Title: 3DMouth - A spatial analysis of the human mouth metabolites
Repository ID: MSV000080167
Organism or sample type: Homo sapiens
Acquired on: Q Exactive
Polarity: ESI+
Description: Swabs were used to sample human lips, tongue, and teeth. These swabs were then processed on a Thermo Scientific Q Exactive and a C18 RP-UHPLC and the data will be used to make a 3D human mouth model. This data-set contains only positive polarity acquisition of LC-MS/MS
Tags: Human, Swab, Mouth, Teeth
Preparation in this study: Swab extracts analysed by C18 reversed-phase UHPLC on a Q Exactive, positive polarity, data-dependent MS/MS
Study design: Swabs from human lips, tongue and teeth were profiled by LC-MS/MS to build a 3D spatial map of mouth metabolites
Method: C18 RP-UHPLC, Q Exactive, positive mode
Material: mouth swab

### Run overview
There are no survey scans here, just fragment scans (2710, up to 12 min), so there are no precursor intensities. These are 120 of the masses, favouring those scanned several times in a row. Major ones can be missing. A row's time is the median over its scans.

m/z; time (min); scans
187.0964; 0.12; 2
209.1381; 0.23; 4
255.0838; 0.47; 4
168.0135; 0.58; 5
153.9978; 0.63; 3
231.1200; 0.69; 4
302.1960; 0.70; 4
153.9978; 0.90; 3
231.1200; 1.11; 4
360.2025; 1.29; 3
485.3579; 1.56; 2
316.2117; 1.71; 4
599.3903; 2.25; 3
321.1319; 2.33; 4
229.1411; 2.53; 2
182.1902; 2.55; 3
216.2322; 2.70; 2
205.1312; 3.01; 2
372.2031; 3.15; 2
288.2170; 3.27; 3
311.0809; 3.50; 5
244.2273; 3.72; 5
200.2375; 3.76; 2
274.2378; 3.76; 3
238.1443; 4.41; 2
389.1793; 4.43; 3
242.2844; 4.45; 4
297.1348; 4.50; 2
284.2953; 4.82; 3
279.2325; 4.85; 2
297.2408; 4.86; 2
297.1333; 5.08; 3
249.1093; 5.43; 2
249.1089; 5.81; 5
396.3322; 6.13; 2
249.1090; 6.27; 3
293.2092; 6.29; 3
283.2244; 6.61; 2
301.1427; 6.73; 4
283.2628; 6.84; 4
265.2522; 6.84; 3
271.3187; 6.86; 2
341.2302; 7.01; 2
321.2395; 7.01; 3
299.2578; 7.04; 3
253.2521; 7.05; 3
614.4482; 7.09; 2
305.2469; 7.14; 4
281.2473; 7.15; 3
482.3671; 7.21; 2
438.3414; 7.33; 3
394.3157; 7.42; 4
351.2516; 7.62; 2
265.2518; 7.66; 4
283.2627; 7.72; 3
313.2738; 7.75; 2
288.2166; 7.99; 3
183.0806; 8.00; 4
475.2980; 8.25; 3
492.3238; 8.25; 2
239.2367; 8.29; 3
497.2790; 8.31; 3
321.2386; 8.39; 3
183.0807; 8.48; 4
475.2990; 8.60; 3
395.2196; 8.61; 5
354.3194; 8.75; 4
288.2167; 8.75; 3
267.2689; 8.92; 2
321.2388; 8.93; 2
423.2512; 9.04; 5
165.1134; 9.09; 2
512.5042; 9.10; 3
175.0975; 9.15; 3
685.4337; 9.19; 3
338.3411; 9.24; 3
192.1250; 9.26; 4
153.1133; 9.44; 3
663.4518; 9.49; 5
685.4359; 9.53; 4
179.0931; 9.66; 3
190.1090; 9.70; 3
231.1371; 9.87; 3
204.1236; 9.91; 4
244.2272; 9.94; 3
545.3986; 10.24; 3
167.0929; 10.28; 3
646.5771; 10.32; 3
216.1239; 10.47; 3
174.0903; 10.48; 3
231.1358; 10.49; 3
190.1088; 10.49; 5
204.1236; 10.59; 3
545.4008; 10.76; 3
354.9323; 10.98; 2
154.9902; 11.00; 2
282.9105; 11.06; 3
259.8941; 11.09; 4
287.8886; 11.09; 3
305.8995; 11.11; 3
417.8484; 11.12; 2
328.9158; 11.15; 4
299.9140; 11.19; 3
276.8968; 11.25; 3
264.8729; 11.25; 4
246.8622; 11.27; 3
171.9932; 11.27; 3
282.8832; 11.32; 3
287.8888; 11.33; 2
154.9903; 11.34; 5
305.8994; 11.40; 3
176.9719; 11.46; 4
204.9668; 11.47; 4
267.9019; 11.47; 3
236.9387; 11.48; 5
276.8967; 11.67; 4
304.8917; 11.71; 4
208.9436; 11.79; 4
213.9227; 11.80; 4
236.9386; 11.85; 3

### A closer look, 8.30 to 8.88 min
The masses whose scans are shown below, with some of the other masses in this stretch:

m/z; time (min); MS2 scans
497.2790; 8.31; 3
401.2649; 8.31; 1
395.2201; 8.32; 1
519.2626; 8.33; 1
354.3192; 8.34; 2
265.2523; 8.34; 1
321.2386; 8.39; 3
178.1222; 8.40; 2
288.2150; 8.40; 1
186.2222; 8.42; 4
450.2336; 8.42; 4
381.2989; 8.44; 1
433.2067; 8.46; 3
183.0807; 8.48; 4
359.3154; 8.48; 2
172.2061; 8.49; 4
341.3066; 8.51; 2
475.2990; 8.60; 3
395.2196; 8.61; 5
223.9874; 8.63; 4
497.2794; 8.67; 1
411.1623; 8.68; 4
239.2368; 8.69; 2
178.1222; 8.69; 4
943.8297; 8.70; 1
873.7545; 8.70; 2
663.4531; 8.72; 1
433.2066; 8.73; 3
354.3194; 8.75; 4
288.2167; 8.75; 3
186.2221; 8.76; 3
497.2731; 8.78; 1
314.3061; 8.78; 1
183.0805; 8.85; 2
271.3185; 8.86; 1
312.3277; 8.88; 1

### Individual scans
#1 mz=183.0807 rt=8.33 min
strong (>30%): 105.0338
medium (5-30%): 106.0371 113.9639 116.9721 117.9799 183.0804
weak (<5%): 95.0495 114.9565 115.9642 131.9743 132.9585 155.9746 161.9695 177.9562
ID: Likely Benzophenone, O=C(c1ccccc1)c1ccccc1 (C13H10O, [M+H]+). (p = 0.78). Class: Benzene and substituted derivatives.
Annotated peaks: m/z 95.0495 C6H7O+ (C7H4 lost); m/z 105.0338 C7H5O+ benzoyl; m/z 183.0804 C13H11O+ (precursor)
Possible structures for C13H10O [M+H]+ (probability): Benzophenone, O=C(c1ccccc1)c1ccccc1: 78%; none of these: 22%

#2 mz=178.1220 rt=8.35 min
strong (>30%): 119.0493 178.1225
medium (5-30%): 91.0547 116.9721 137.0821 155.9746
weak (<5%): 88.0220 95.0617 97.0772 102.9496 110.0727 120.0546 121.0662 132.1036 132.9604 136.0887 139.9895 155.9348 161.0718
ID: Composition C11H16NO+; not identified further. This scan alone may not settle the call. (p = 0.97).
Annotated peaks: m/z 91.0547 C7H7+ (C4H9NO lost); m/z 119.0493 C8H7O+ (C3H9N lost); m/z 121.0662 C8H9O+ (C3H7N lost); m/z 178.1225 C11H16NO+ (precursor)

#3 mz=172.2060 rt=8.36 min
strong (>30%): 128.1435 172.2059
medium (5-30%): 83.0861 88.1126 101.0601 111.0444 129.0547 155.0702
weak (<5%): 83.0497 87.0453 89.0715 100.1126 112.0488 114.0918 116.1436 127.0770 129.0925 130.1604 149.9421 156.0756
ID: Likely formula C11H25N ([M+H]+, ion C11H26N+). (p = 0.78). Class: Organonitrogen compounds. This scan alone may not settle the call.
Annotated peaks: m/z 83.0861 C6H11+; m/z 88.1126 C5H14N+ (C6H12 lost); m/z 100.1126 C6H14N+ (C5H12 lost); m/z 116.1436 C7H18N+ (C4H8 lost); m/z 128.1435 C8H18N+ (C3H8 lost); m/z 172.2059 C11H26N+ (precursor)

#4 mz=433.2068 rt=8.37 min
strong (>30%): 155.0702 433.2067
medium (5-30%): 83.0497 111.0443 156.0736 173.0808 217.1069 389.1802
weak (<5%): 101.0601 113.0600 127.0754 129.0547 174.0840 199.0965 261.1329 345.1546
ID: [M+H]+ of C20H32O10; best candidate, uncertain: 1,4,7,14,17,20-hexaoxacyclohexacosane-8,13,21,26-tetrone, O=C1CCCCC(=O)OCCOCCOC(=O)CCCCC(=O)OCCOCCO1. (p = 0.67). Class: Carboxylic acids and derivatives.
Annotated peaks: m/z 83.0497 C5H7O+; m/z 111.0443 C6H7O2+; m/z 127.0754 C7H11O2+; m/z 129.0547 C6H9O3+; m/z 155.0702 C8H11O3+; m/z 173.0808 C8H13O4+; m/z 217.1069 C10H17O5+; m/z 389.1802 C18H29O9+ (C2H4O lost); m/z 433.2067 C20H33O10+ (precursor)
Possible structures for C20H32O10 [M+H]+ (probability): 1,4,7,14,17,20-hexaoxacyclohexacosane-8,13,21,26-tetrone, O=C1CCCCC(=O)OCCOCCOC(=O)CCCCC(=O)OCCOCCO1: 67%; none of these: 33%

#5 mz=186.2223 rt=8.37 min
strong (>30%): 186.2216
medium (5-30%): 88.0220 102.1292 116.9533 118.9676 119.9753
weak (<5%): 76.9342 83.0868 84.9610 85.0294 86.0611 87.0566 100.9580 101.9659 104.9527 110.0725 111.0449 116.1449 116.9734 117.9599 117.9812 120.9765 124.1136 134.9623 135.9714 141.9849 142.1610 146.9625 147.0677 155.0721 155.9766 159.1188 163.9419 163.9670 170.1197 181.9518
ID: Best ion formula, uncertain: C12H28N+. This scan alone may not settle the call.

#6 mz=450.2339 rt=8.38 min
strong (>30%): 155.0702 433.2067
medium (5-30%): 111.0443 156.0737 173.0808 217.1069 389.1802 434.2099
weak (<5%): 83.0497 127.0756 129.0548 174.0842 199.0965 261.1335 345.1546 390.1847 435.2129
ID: Likely 1,4,7,14,17,20-hexaoxacyclohexacosane-8,13,21,26-tetrone, O=C1CCCCC(=O)OCCOCCOC(=O)CCCCC(=O)OCCOCCO1 (C20H32O10, [M+NH4]+). (p = 0.74). Class: Carboxylic acids and derivatives.
Annotated peaks: m/z 83.0497 C5H7O+; m/z 111.0443 C6H7O2+; m/z 155.0702 C8H11O3+; m/z 173.0808 C8H13O4+; m/z 217.1069 C10H17O5+; m/z 389.1802 C18H29O9+ (C2H7NO lost); m/z 433.2067 C20H33O10+ (NH3 lost)
Possible structures for C20H32O10 [M+NH4]+ (probability): 1,4,7,14,17,20-hexaoxacyclohexacosane-8,13,21,26-tetrone, O=C1CCCCC(=O)OCCOCCOC(=O)CCCCC(=O)OCCOCCO1: 74%; none of these: 26%

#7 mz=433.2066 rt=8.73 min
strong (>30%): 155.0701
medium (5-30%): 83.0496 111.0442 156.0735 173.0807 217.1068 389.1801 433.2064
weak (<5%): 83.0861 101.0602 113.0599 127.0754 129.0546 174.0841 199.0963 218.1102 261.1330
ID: [M+H]+ of C20H32O10; best candidate, uncertain: 1,4,7,14,17,20-hexaoxacyclohexacosane-8,13,21,26-tetrone, O=C1CCCCC(=O)OCCOCCOC(=O)CCCCC(=O)OCCOCCO1. (p = 0.67). Class: Carboxylic acids and derivatives.
Annotated peaks: m/z 83.0496 C5H7O+; m/z 111.0442 C6H7O2+; m/z 127.0754 C7H11O2+; m/z 129.0546 C6H9O3+; m/z 155.0701 C8H11O3+; m/z 173.0807 C8H13O4+; m/z 217.1068 C10H17O5+; m/z 389.1801 C18H29O9+ (C2H4O lost); m/z 433.2064 C20H33O10+ (precursor)
Possible structures for C20H32O10 [M+H]+ (probability): 1,4,7,14,17,20-hexaoxacyclohexacosane-8,13,21,26-tetrone, O=C1CCCCC(=O)OCCOCCOC(=O)CCCCC(=O)OCCOCCO1: 67%; none of these: 33%

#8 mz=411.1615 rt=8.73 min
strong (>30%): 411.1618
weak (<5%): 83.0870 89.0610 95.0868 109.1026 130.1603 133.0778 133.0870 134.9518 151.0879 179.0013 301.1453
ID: Composition C18H28NaO9+; not identified further. This ion alone may not settle the call.

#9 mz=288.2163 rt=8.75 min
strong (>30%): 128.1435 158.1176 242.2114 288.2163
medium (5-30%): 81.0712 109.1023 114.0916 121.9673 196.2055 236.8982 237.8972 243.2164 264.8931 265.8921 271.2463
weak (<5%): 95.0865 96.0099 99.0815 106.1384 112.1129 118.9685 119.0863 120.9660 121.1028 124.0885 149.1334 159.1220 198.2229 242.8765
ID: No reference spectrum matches. Formula candidates: C15H30NO4+ 0.79. The first would be C15H29NO4 as [M+H]+. Assuming C15H30NO4+: fragment formulas: 242.2114 C14H28NO2+, 198.2229 C13H28N+, 196.2055 C13H26N+, 158.1176 C8H16NO2+, 149.1334 C11H17+, 128.1435 C8H18N+, 121.1028 C9H13+, 119.0863 C9H11+, 114.0916 C6H12NO+, 112.1129 C7H14N+, 109.1023 C8H13+, 99.0815 C6H11O+, 96.0099 C4H2NO2+, 95.0865 C7H11+, 81.0712 C6H9+. Precursor loses CH2O2 to 242.2114.

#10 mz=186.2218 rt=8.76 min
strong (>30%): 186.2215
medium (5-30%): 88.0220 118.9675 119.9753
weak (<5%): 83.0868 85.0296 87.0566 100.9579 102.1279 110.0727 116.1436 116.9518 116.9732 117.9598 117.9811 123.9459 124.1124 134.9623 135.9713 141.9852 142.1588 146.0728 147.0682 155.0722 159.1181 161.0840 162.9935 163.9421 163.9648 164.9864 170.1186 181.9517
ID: Best ion formula, uncertain: C12H28N+. Possibly formed in the source.

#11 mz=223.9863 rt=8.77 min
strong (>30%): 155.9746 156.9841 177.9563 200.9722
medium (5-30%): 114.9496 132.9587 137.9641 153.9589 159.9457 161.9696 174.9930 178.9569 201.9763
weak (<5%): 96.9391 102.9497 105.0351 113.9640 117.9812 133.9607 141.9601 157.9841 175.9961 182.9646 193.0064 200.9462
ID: Likely inorganic or metal-containing ion. (p = 0.80)

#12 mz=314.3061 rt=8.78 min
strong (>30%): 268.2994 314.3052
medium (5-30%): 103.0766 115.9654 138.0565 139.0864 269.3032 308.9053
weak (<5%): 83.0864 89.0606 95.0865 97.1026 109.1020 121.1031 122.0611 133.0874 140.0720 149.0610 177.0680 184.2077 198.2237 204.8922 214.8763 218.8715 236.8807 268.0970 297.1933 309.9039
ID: Best ion formula, uncertain: C19H40NO2+. This spectrum alone may not be enough to confirm it.

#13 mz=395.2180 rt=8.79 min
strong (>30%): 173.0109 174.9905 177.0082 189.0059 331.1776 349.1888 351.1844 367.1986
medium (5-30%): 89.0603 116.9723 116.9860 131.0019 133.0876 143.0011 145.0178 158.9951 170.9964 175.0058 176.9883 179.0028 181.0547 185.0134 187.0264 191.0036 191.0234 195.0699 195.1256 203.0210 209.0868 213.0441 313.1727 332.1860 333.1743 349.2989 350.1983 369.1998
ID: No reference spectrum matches. Formula: undetermined. Precursor loses CH3NO to 350.1983. By mass alone: 89.0603 C4H9O2+.

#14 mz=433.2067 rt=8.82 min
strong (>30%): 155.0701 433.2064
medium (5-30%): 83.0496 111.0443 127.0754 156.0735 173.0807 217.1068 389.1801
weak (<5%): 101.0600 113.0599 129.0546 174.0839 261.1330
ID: [M+H]+ of C20H32O10; best candidate, uncertain: 1,4,7,14,17,20-hexaoxacyclohexacosane-8,13,21,26-tetrone, O=C1CCCCC(=O)OCCOCCOC(=O)CCCCC(=O)OCCOCCO1. (p = 0.67). Class: Carboxylic acids and derivatives.
Annotated peaks: m/z 83.0496 C5H7O+; m/z 111.0443 C6H7O2+; m/z 127.0754 C7H11O2+; m/z 129.0546 C6H9O3+; m/z 155.0701 C8H11O3+; m/z 173.0807 C8H13O4+; m/z 217.1068 C10H17O5+; m/z 389.1801 C18H29O9+ (C2H4O lost); m/z 433.2064 C20H33O10+ (precursor)
Possible structures for C20H32O10 [M+H]+ (probability): 1,4,7,14,17,20-hexaoxacyclohexacosane-8,13,21,26-tetrone, O=C1CCCCC(=O)OCCOCCOC(=O)CCCCC(=O)OCCOCCO1: 67%; none of these: 33%

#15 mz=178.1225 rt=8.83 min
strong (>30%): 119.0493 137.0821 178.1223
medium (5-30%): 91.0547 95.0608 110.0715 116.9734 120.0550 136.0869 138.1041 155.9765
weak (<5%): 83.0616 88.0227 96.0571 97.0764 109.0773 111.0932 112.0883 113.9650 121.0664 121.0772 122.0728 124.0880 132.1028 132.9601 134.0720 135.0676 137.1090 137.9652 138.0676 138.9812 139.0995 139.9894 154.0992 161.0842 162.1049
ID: Composition C11H16NO+; not identified further.

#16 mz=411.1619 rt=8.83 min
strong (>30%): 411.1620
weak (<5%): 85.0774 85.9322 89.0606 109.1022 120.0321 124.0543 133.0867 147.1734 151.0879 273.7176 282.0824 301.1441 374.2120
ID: Composition C18H28NaO9+; not identified further. This ion alone may not settle the call.

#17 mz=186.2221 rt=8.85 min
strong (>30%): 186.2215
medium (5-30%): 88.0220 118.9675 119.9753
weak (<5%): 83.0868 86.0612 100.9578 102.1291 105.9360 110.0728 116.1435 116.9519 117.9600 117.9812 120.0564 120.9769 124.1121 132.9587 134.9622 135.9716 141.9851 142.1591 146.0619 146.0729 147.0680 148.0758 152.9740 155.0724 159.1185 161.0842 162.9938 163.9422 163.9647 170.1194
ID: Best ion formula, uncertain: C12H28N+. Possibly formed in the source.

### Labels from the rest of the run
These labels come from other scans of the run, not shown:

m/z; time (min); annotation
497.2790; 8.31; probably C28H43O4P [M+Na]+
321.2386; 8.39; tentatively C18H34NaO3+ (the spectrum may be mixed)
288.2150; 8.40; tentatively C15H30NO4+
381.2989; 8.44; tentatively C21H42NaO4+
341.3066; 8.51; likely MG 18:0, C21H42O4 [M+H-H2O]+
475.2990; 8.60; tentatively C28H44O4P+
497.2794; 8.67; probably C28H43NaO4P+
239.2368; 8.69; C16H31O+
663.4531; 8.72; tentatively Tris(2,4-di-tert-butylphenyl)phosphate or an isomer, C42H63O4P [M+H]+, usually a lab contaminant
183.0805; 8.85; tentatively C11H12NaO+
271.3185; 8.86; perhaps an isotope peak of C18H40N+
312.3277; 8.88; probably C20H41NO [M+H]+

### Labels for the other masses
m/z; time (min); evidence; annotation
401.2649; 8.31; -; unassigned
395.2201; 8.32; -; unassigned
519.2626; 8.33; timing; probably [M+2Na-H]+ of the molecule that gives 497.2790 (C28H43O4P)
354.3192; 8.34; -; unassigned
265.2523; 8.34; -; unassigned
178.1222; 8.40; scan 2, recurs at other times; probably C11H16NO+ (perhaps background, or a peak's tail)
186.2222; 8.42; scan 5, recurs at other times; tentatively C12H28N+ (perhaps background, or a peak's tail)
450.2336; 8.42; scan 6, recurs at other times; likely 1,4,7,14,17,20-hexaoxacyclohexacosane-8,13,21,26-tetrone, C20H32O10 [M+NH4]+, usually a lab contaminant (perhaps background, or a peak's tail)
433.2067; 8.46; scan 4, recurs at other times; tentatively 1,4,7,14,17,20-hexaoxacyclohexacosane-8,13,21,26-tetrone, C20H32O10 [M+H]+, usually a lab contaminant (perhaps background, or a peak's tail)
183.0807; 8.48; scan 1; likely Benzophenone, C13H10O [M+H]+, usually a lab contaminant
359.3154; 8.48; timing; probably [M+H]+ of the molecule that gives 341.3066 (likely MG 18:0)
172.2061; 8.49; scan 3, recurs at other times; probably C11H25N [M+H]+ (perhaps background, or a peak's tail)
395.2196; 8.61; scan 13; unassigned
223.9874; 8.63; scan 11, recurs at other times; probably an inorganic or metal-containing ion (perhaps background, or a peak's tail)
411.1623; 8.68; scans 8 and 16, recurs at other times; probably C18H28NaO9+ (perhaps background, or a peak's tail)
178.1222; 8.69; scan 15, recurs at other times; probably C11H16NO+ (perhaps background, or a peak's tail)
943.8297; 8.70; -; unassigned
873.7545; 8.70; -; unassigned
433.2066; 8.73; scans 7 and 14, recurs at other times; tentatively 1,4,7,14,17,20-hexaoxacyclohexacosane-8,13,21,26-tetrone, C20H32O10 [M+H]+, usually a lab contaminant (perhaps background, or a peak's tail)
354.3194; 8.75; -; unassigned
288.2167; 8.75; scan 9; unassigned
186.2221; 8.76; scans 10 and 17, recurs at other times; tentatively C12H28N+ (perhaps background, or a peak's tail)
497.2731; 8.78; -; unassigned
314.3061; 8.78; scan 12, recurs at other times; tentatively C19H40NO2+ (perhaps background, or a peak's tail)

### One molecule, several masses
- At 8.31 min, 2 masses probably come from one molecule, C28H43O4P: 497.2790 [M+Na]+ and 519.2626 [M+2Na-H]+.
- At 8.51 min, 2 masses probably come from one molecule, likely MG 18:0 (C21H42O4): 341.3066 [M+H-H2O]+ and 359.3154 [M+H]+.